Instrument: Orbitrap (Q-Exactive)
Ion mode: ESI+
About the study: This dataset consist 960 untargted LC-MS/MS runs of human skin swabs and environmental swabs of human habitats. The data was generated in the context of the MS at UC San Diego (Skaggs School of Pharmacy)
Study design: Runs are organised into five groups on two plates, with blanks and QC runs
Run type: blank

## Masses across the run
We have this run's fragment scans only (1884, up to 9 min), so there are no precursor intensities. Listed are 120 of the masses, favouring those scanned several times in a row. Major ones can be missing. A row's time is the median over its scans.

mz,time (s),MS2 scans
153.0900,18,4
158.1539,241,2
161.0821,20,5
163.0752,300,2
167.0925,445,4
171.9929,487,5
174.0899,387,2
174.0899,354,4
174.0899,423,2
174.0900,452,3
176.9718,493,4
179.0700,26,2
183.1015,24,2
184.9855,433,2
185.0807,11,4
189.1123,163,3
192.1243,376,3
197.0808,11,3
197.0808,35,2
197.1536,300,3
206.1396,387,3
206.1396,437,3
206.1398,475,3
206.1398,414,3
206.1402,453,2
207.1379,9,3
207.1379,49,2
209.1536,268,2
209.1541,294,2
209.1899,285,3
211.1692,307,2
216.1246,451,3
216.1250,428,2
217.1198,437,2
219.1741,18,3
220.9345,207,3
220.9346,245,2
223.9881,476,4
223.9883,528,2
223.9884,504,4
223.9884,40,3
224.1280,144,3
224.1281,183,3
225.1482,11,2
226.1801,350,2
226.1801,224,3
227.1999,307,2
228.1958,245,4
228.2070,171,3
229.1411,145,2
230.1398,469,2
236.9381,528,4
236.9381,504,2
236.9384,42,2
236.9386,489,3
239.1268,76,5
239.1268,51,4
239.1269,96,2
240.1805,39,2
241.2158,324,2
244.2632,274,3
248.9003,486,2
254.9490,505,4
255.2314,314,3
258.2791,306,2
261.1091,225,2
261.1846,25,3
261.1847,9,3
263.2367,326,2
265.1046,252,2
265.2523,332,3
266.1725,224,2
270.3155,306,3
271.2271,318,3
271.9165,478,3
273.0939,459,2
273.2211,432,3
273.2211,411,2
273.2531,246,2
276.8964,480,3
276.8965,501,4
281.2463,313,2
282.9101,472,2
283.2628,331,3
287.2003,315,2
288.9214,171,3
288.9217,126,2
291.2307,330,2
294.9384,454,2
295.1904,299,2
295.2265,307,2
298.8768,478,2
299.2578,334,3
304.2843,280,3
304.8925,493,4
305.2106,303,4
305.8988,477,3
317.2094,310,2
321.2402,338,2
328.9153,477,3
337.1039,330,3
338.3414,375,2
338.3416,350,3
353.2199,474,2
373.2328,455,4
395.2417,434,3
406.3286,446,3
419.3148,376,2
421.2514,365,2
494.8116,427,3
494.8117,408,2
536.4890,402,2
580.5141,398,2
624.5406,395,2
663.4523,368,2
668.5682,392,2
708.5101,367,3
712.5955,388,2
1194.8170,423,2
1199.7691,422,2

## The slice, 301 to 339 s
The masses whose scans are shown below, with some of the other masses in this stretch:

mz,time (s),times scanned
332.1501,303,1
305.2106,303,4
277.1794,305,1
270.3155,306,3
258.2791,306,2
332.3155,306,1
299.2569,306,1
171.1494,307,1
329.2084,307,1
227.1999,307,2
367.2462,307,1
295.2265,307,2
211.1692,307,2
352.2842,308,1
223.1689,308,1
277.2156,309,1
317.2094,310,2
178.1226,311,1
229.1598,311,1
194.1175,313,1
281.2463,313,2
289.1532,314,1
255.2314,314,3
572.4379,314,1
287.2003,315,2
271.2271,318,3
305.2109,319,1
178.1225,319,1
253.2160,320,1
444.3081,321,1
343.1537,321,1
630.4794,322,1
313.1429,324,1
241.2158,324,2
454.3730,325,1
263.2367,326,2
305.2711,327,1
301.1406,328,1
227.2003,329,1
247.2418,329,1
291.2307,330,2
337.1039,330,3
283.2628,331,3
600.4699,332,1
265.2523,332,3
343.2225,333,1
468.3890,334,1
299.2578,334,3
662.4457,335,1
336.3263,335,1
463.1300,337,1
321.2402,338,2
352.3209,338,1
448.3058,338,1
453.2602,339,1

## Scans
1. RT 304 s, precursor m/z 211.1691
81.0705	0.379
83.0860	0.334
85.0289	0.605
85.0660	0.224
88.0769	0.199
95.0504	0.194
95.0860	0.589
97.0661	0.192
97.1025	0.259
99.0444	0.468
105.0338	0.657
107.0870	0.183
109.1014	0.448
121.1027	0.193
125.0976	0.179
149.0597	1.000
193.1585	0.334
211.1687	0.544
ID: Likely formula C13H22O2 ([M+H]+, ion C13H23O2+).

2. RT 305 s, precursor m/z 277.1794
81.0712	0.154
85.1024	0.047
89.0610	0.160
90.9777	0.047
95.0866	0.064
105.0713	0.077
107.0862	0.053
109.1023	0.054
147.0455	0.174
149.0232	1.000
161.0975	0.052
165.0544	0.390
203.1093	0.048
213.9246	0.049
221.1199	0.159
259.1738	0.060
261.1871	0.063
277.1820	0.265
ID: [M+H]+ of C17H24O3; best candidate, uncertain: 3,5-Di-tert-butyl-4-hydroxycinnamic acid, (E)-, CC(C)(C)c1cc(C=CC(=O)O)cc(C(C)(C)C)c1O. A better scan would help confirm this. (p = 0.67).
Candidates for C17H24O3 [M+H]+, with the chance of each:
3,5-Di-tert-butyl-4-hydroxycinnamic acid, (E)-, CC(C)(C)c1cc(C=CC(=O)O)cc(C(C)(C)C)c1O, p=67%
something else, p=33%
Assigned peaks:
85.1024: C6H13+
95.0866: C7H11+
107.0862: C8H11+
109.1023: C8H13+
149.0232: C8H5O3+
165.0544: C9H9O3+
277.1820: precursor

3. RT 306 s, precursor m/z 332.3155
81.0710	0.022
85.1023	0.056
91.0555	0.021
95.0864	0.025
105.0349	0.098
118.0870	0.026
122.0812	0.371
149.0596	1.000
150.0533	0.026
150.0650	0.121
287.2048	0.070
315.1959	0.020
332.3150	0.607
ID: Tentative composition C19H42NO3+. A better scan would help confirm this.

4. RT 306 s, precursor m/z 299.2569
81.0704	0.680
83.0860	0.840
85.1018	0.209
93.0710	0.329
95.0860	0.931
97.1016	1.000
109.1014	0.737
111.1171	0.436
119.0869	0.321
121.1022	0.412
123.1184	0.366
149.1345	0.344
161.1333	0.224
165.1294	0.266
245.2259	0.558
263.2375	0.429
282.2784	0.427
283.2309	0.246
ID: Likely formula C18H34O3 ([M+H]+, ion C18H35O3+). (p = 0.79).
Candidates for C18H34O3 [M+H]+, with the chance of each:
FA 18:1+1O, CCCCCCCCC1OC1CCCCCCCC(=O)O, p=30%
10-Oxooctadecanoic acid, CCCCCCCCC(=O)CCCCCCCCC(=O)O, p=5%
12-Oxooctadecanoic acid, CCCCCCC(=O)CCCCCCCCCCC(=O)O, p=4%
something else, p=61%
Assigned peaks:
81.0704: C6H9+
83.0860: C6H11+
85.1018: C6H13+
93.0710: C7H9+
95.0860: C7H11+
97.1016: C7H13+
109.1014: C8H13+
111.1171: C8H15+
121.1022: C9H13+
161.1333: C12H17+
263.2375: C18H31O+

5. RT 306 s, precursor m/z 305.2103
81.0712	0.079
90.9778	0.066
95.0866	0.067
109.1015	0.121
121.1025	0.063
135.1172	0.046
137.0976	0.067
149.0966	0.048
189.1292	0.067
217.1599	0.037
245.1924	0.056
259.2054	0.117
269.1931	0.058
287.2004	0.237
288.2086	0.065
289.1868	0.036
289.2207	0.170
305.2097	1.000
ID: Precursor loses H2O to 287.2004, CH2O2 to 259.2054. Low-mass fragments fit 149.0966 C10H13O+, 135.1172 C10H15+, 109.1015 C8H13+. No confident formula. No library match.

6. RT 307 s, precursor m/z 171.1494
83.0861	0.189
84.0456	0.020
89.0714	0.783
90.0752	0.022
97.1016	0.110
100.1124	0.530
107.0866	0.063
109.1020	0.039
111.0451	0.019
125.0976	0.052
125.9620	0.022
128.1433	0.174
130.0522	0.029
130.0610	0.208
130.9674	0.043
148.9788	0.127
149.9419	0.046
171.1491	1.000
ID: Likely formula C9H18N2O ([M+H]+, ion C9H19N2O+). (p = 0.92).
Candidates for C9H18N2O [M+H]+, with the chance of each:
1-Cyclohexyl-3-ethylurea, CCNC(=O)NC1CCCCC1, p=13%
something else, p=87%
Assigned peaks:
83.0861: C6H11+
89.0714: C3H9N2O+
97.1016: C7H13+
100.1124: C6H14N+
107.0866: C8H11+
109.1020: C8H13+
128.1433: C8H18N+
171.1491: precursor

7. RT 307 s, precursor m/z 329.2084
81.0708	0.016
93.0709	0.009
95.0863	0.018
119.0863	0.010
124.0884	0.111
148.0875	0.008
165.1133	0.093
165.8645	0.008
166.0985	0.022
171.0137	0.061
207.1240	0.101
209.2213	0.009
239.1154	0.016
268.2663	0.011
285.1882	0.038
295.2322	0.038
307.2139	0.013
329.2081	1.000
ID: Composition C19H30NaO3+; not identified further. This ion alone may not settle the call.

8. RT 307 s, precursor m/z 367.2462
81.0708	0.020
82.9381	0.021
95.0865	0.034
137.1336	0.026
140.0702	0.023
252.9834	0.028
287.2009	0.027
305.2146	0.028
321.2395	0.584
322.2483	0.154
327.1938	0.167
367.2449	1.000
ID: Tentative composition C19H36NaO5+.

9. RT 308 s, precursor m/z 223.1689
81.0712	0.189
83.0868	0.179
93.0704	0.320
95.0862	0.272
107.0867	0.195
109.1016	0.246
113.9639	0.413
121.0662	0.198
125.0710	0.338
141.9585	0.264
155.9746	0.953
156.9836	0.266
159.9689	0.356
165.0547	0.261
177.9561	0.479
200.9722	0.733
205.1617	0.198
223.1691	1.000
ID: Tentative composition C14H23O2+. Much of the strong signal is not assigned to this ion.

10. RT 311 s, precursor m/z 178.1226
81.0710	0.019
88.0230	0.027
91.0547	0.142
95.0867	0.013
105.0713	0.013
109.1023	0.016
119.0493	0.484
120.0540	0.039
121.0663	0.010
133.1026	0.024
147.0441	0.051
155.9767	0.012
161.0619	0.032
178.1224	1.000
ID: Composition C11H16NO+; not identified further. (p = 1.00).
Assigned peaks:
91.0547: C7H7+
119.0493: C8H7O+
178.1224: precursor

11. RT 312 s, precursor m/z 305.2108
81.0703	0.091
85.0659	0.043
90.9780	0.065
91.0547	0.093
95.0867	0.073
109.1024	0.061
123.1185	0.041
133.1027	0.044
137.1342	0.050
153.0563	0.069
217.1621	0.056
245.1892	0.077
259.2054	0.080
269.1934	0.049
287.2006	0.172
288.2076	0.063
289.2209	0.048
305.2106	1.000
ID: Composition C19H29O3+; not identified further. (p = 1.00).
Assigned peaks:
81.0703: C6H9+
85.0659: C5H9O+
91.0547: C7H7+
95.0867: C7H11+
109.1024: C8H13+
259.2054: C18H27O+
287.2006: C19H27O2+
305.2106: precursor

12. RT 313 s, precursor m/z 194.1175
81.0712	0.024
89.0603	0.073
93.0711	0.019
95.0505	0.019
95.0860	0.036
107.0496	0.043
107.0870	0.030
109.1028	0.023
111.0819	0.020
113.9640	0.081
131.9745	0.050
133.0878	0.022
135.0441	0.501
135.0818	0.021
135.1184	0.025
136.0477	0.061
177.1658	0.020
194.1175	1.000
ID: Composition C11H16NO2+; not identified further. (p = 0.99).
Assigned peaks:
95.0860: C7H11+
107.0496: C7H7O+
135.0441: C8H7O2+
135.0818: C9H11O+
194.1175: precursor

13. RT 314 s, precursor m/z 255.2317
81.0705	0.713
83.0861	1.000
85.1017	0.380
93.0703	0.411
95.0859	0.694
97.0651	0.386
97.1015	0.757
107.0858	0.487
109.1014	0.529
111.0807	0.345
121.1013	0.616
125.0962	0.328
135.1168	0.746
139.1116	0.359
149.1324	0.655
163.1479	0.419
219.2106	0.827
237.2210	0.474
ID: Composition C16H31O2+; not identified further. (p = 1.00). Class: Fatty Acyls.
Assigned peaks:
81.0705: C6H9+
83.0861: C6H11+
85.1017: C6H13+
93.0703: C7H9+
95.0859: C7H11+
97.0651: C6H9O+
97.1015: C7H13+
107.0858: C8H11+
109.1014: C8H13+
111.0807: C7H11O+
121.1013: C9H13+
125.0962: C8H13O+
135.1168: C10H15+
139.1116: C9H15O+
219.2106: C16H27+
237.2210: C16H29O+

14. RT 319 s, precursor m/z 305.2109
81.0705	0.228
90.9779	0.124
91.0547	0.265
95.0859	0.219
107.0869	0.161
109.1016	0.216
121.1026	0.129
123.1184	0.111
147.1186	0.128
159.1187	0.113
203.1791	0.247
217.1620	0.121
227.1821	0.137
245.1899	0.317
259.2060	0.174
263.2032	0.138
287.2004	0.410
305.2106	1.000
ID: Composition C19H29O3+; not identified further. (p = 1.00).
Assigned peaks:
81.0705: C6H9+
91.0547: C7H7+
95.0859: C7H11+
109.1016: C8H13+
203.1791: C15H23+
245.1899: C17H25O+
259.2060: C18H27O+
287.2004: C19H27O2+
305.2106: precursor

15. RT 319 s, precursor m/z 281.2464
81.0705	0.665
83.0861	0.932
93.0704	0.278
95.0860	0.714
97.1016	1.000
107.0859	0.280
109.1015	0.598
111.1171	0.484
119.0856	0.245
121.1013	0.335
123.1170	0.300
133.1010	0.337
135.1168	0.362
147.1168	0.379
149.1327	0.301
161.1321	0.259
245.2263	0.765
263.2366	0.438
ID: Likely formula C18H32O2 ([M+H]+, ion C18H33O2+). (p = 0.82). Class: Fatty Acyls.
Assigned peaks:
81.0705: C6H9+
83.0861: C6H11+
93.0704: C7H9+
95.0860: C7H11+
97.1016: C7H13+
107.0859: C8H11+
109.1015: C8H13+
111.1171: C8H15+
119.0856: C9H11+
121.1013: C9H13+
123.1170: C9H15+
133.1010: C10H13+
135.1168: C10H15+
147.1168: C11H15+
149.1327: C11H17+
245.2263: C18H29+

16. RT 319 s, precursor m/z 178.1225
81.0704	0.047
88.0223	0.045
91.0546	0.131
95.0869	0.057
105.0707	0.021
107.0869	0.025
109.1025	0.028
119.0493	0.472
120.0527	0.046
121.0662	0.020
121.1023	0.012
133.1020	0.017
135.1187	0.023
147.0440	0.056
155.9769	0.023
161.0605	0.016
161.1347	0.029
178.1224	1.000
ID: Composition C11H16NO+; not identified further. (p = 1.00).
Assigned peaks:
81.0704: C6H9+
91.0546: C7H7+
105.0707: C8H9+
119.0493: C8H7O+
178.1224: precursor

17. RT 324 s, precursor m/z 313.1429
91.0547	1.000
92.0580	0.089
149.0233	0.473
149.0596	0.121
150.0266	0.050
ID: [M+H]+ of C19H20O4: Benzyl butyl phthalate, CCCCOC(=O)c1ccccc1C(=O)OCc1ccccc1, or an isomer much like it. (p = 0.96). Class: Benzene and substituted derivatives.
Assigned peaks:
91.0547: C7H7+
149.0233: C8H5O3+
149.0596: C9H9O2+

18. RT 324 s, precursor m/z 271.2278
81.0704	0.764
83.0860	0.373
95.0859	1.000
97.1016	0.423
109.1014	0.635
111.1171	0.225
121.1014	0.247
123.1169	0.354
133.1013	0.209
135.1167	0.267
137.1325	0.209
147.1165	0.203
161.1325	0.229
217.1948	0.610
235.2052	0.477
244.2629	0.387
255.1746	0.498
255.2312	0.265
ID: Likely formula C16H30O3 ([M+H]+, ion C16H31O3+). (p = 0.92).
Assigned peaks:
81.0704: C6H9+
83.0860: C6H11+
95.0859: C7H11+
97.1016: C7H13+
109.1014: C8H13+
111.1171: C8H15+
121.1014: C9H13+
123.1169: C9H15+
133.1013: C10H13+
135.1167: C10H15+
137.1325: C10H17+
147.1165: C11H15+
217.1948: C16H25+

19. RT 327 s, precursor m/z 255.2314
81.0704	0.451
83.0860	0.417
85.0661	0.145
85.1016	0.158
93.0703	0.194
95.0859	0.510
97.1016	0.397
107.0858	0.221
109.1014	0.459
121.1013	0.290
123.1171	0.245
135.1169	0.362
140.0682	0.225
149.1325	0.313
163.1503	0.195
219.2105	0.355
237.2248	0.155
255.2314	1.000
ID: Composition C16H31O2+; not identified further. (p = 1.00).
Assigned peaks:
81.0704: C6H9+
83.0860: C6H11+
85.1016: C6H13+
93.0703: C7H9+
95.0859: C7H11+
97.1016: C7H13+
107.0858: C8H11+
109.1014: C8H13+
121.1013: C9H13+
123.1171: C9H15+
135.1169: C10H15+
219.2105: C16H27+
255.2314: precursor

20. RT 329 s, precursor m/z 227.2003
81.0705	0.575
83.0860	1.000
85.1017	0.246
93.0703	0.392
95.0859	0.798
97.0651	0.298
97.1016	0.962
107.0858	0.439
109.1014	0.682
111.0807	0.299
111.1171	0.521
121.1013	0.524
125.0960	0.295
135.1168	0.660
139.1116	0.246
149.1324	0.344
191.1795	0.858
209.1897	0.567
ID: Likely formula C14H26O2 ([M+H]+, ion C14H27O2+). (p = 0.96).
Candidates, with the chance of each:
delta-Tetradecalactone, CCCCCCCCCC1CCCC(=O)O1 as [M+H]+, p=25%
gamma-Tetradecalactone, CCCCCCCCCCC1CCC(=O)O1 as [M+H]+, p=7%
hydroxytetradecanoate, CCCCCCCCCCCC(O)CC(=O)O as [M+H-H2O]+, p=6%
something else, p=62%
Assigned peaks:
81.0705: C6H9+
83.0860: C6H11+
85.1017: C6H13+
93.0703: C7H9+
95.0859: C7H11+
97.0651: C6H9O+
97.1016: C7H13+
107.0858: C8H11+
109.1014: C8H13+
111.0807: C7H11O+
111.1171: C8H15+
121.1013: C9H13+
125.0960: C8H13O+
139.1116: C9H15O+
149.1324: C11H17+
191.1795: C14H23+
209.1897: C14H25O+

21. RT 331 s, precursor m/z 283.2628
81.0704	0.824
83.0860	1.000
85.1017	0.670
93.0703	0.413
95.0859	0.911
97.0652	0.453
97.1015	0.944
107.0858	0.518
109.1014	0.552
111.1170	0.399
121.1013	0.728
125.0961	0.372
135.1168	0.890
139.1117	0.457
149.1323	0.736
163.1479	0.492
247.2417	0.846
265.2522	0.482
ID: Composition C18H35O2+; not identified further. (p = 1.00).
Assigned peaks:
81.0704: C6H9+
83.0860: C6H11+
85.1017: C6H13+
93.0703: C7H9+
95.0859: C7H11+
97.0652: C6H9O+
97.1015: C7H13+
107.0858: C8H11+
109.1014: C8H13+
111.1170: C8H15+
121.1013: C9H13+
125.0961: C8H13O+
135.1168: C10H15+
139.1117: C9H15O+
149.1323: C11H17+
247.2417: C18H31+

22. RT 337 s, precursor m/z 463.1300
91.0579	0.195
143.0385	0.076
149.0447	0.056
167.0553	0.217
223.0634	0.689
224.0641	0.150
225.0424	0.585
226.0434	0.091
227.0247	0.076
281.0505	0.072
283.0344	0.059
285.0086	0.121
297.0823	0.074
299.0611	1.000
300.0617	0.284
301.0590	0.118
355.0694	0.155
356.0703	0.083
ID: Likely siloxane background ion. (p = 0.92)

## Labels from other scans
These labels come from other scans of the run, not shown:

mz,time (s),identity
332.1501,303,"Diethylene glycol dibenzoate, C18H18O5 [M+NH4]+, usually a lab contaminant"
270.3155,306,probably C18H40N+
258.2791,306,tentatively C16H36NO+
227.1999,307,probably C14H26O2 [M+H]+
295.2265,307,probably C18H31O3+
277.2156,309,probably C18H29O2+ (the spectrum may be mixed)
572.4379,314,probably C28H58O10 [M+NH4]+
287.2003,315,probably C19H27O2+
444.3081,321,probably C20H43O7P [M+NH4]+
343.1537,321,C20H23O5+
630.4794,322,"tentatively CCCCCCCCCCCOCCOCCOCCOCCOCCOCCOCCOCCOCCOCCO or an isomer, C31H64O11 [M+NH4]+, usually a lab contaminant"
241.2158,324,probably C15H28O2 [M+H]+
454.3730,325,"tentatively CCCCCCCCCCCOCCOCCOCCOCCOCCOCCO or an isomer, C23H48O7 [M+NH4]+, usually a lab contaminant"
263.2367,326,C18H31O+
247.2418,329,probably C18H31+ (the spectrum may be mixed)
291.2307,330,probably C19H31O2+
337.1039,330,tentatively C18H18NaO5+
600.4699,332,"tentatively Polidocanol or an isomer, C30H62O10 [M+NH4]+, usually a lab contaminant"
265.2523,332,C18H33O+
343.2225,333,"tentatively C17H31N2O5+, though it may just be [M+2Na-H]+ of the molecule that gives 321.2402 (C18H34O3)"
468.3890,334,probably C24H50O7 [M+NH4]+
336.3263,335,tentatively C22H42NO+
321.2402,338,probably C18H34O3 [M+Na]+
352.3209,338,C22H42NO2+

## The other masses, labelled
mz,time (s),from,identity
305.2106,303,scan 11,C19H29O3+
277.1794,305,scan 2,"tentatively 3,5-Di-tert-butyl-4-hydroxycinnamic acid, (E)-, C17H24O3 [M+H]+, usually a lab contaminant"
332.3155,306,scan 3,tentatively C19H42NO3+
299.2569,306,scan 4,probably C18H34O3 [M+H]+
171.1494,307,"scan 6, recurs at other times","probably C9H18N2O [M+H]+ (perhaps background, or a peak's tail)"
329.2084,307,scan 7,probably C19H30NaO3+
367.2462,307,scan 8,tentatively C19H36NaO5+
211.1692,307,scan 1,probably C13H22O2 [M+H]+
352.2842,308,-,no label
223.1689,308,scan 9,tentatively C14H23O2+ (the spectrum may be mixed)
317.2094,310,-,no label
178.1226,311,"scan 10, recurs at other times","C11H16NO+ (perhaps background, or a peak's tail)"
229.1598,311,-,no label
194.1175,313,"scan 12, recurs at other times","C11H16NO2+ (perhaps background, or a peak's tail)"
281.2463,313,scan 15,probably C18H32O2 [M+H]+
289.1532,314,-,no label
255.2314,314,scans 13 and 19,C16H31O2+
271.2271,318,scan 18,probably C16H30O3 [M+H]+
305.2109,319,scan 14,C19H29O3+
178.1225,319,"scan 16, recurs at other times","C11H16NO+ (perhaps background, or a peak's tail)"
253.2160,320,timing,probably [M+H-H2O]+ of the molecule that gives 271.2271 (C16H30O3)
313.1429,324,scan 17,"Benzyl butyl phthalate or an isomer, C19H20O4 [M+H]+, usually a lab contaminant"
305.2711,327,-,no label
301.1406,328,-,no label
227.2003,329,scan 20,probably C14H26O2 [M+H]+
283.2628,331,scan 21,C18H35O2+
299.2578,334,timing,probably [M+H]+ of the molecule that gives 321.2402 (C18H34O3)
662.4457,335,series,"likely an ethoxylated polymer, in a series 44.026 Da apart in neutral mass"
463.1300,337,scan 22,probably a siloxane background ion
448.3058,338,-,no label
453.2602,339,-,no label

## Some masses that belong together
- At 318 s, 2 masses probably come from one molecule, C16H30O3: 271.2271 [M+H]+ and 253.2160 [M+H-H2O]+.
- At 338 s, 2 masses probably come from one molecule, C18H34O3: 321.2402 [M+Na]+ and 299.2578 [M+H]+.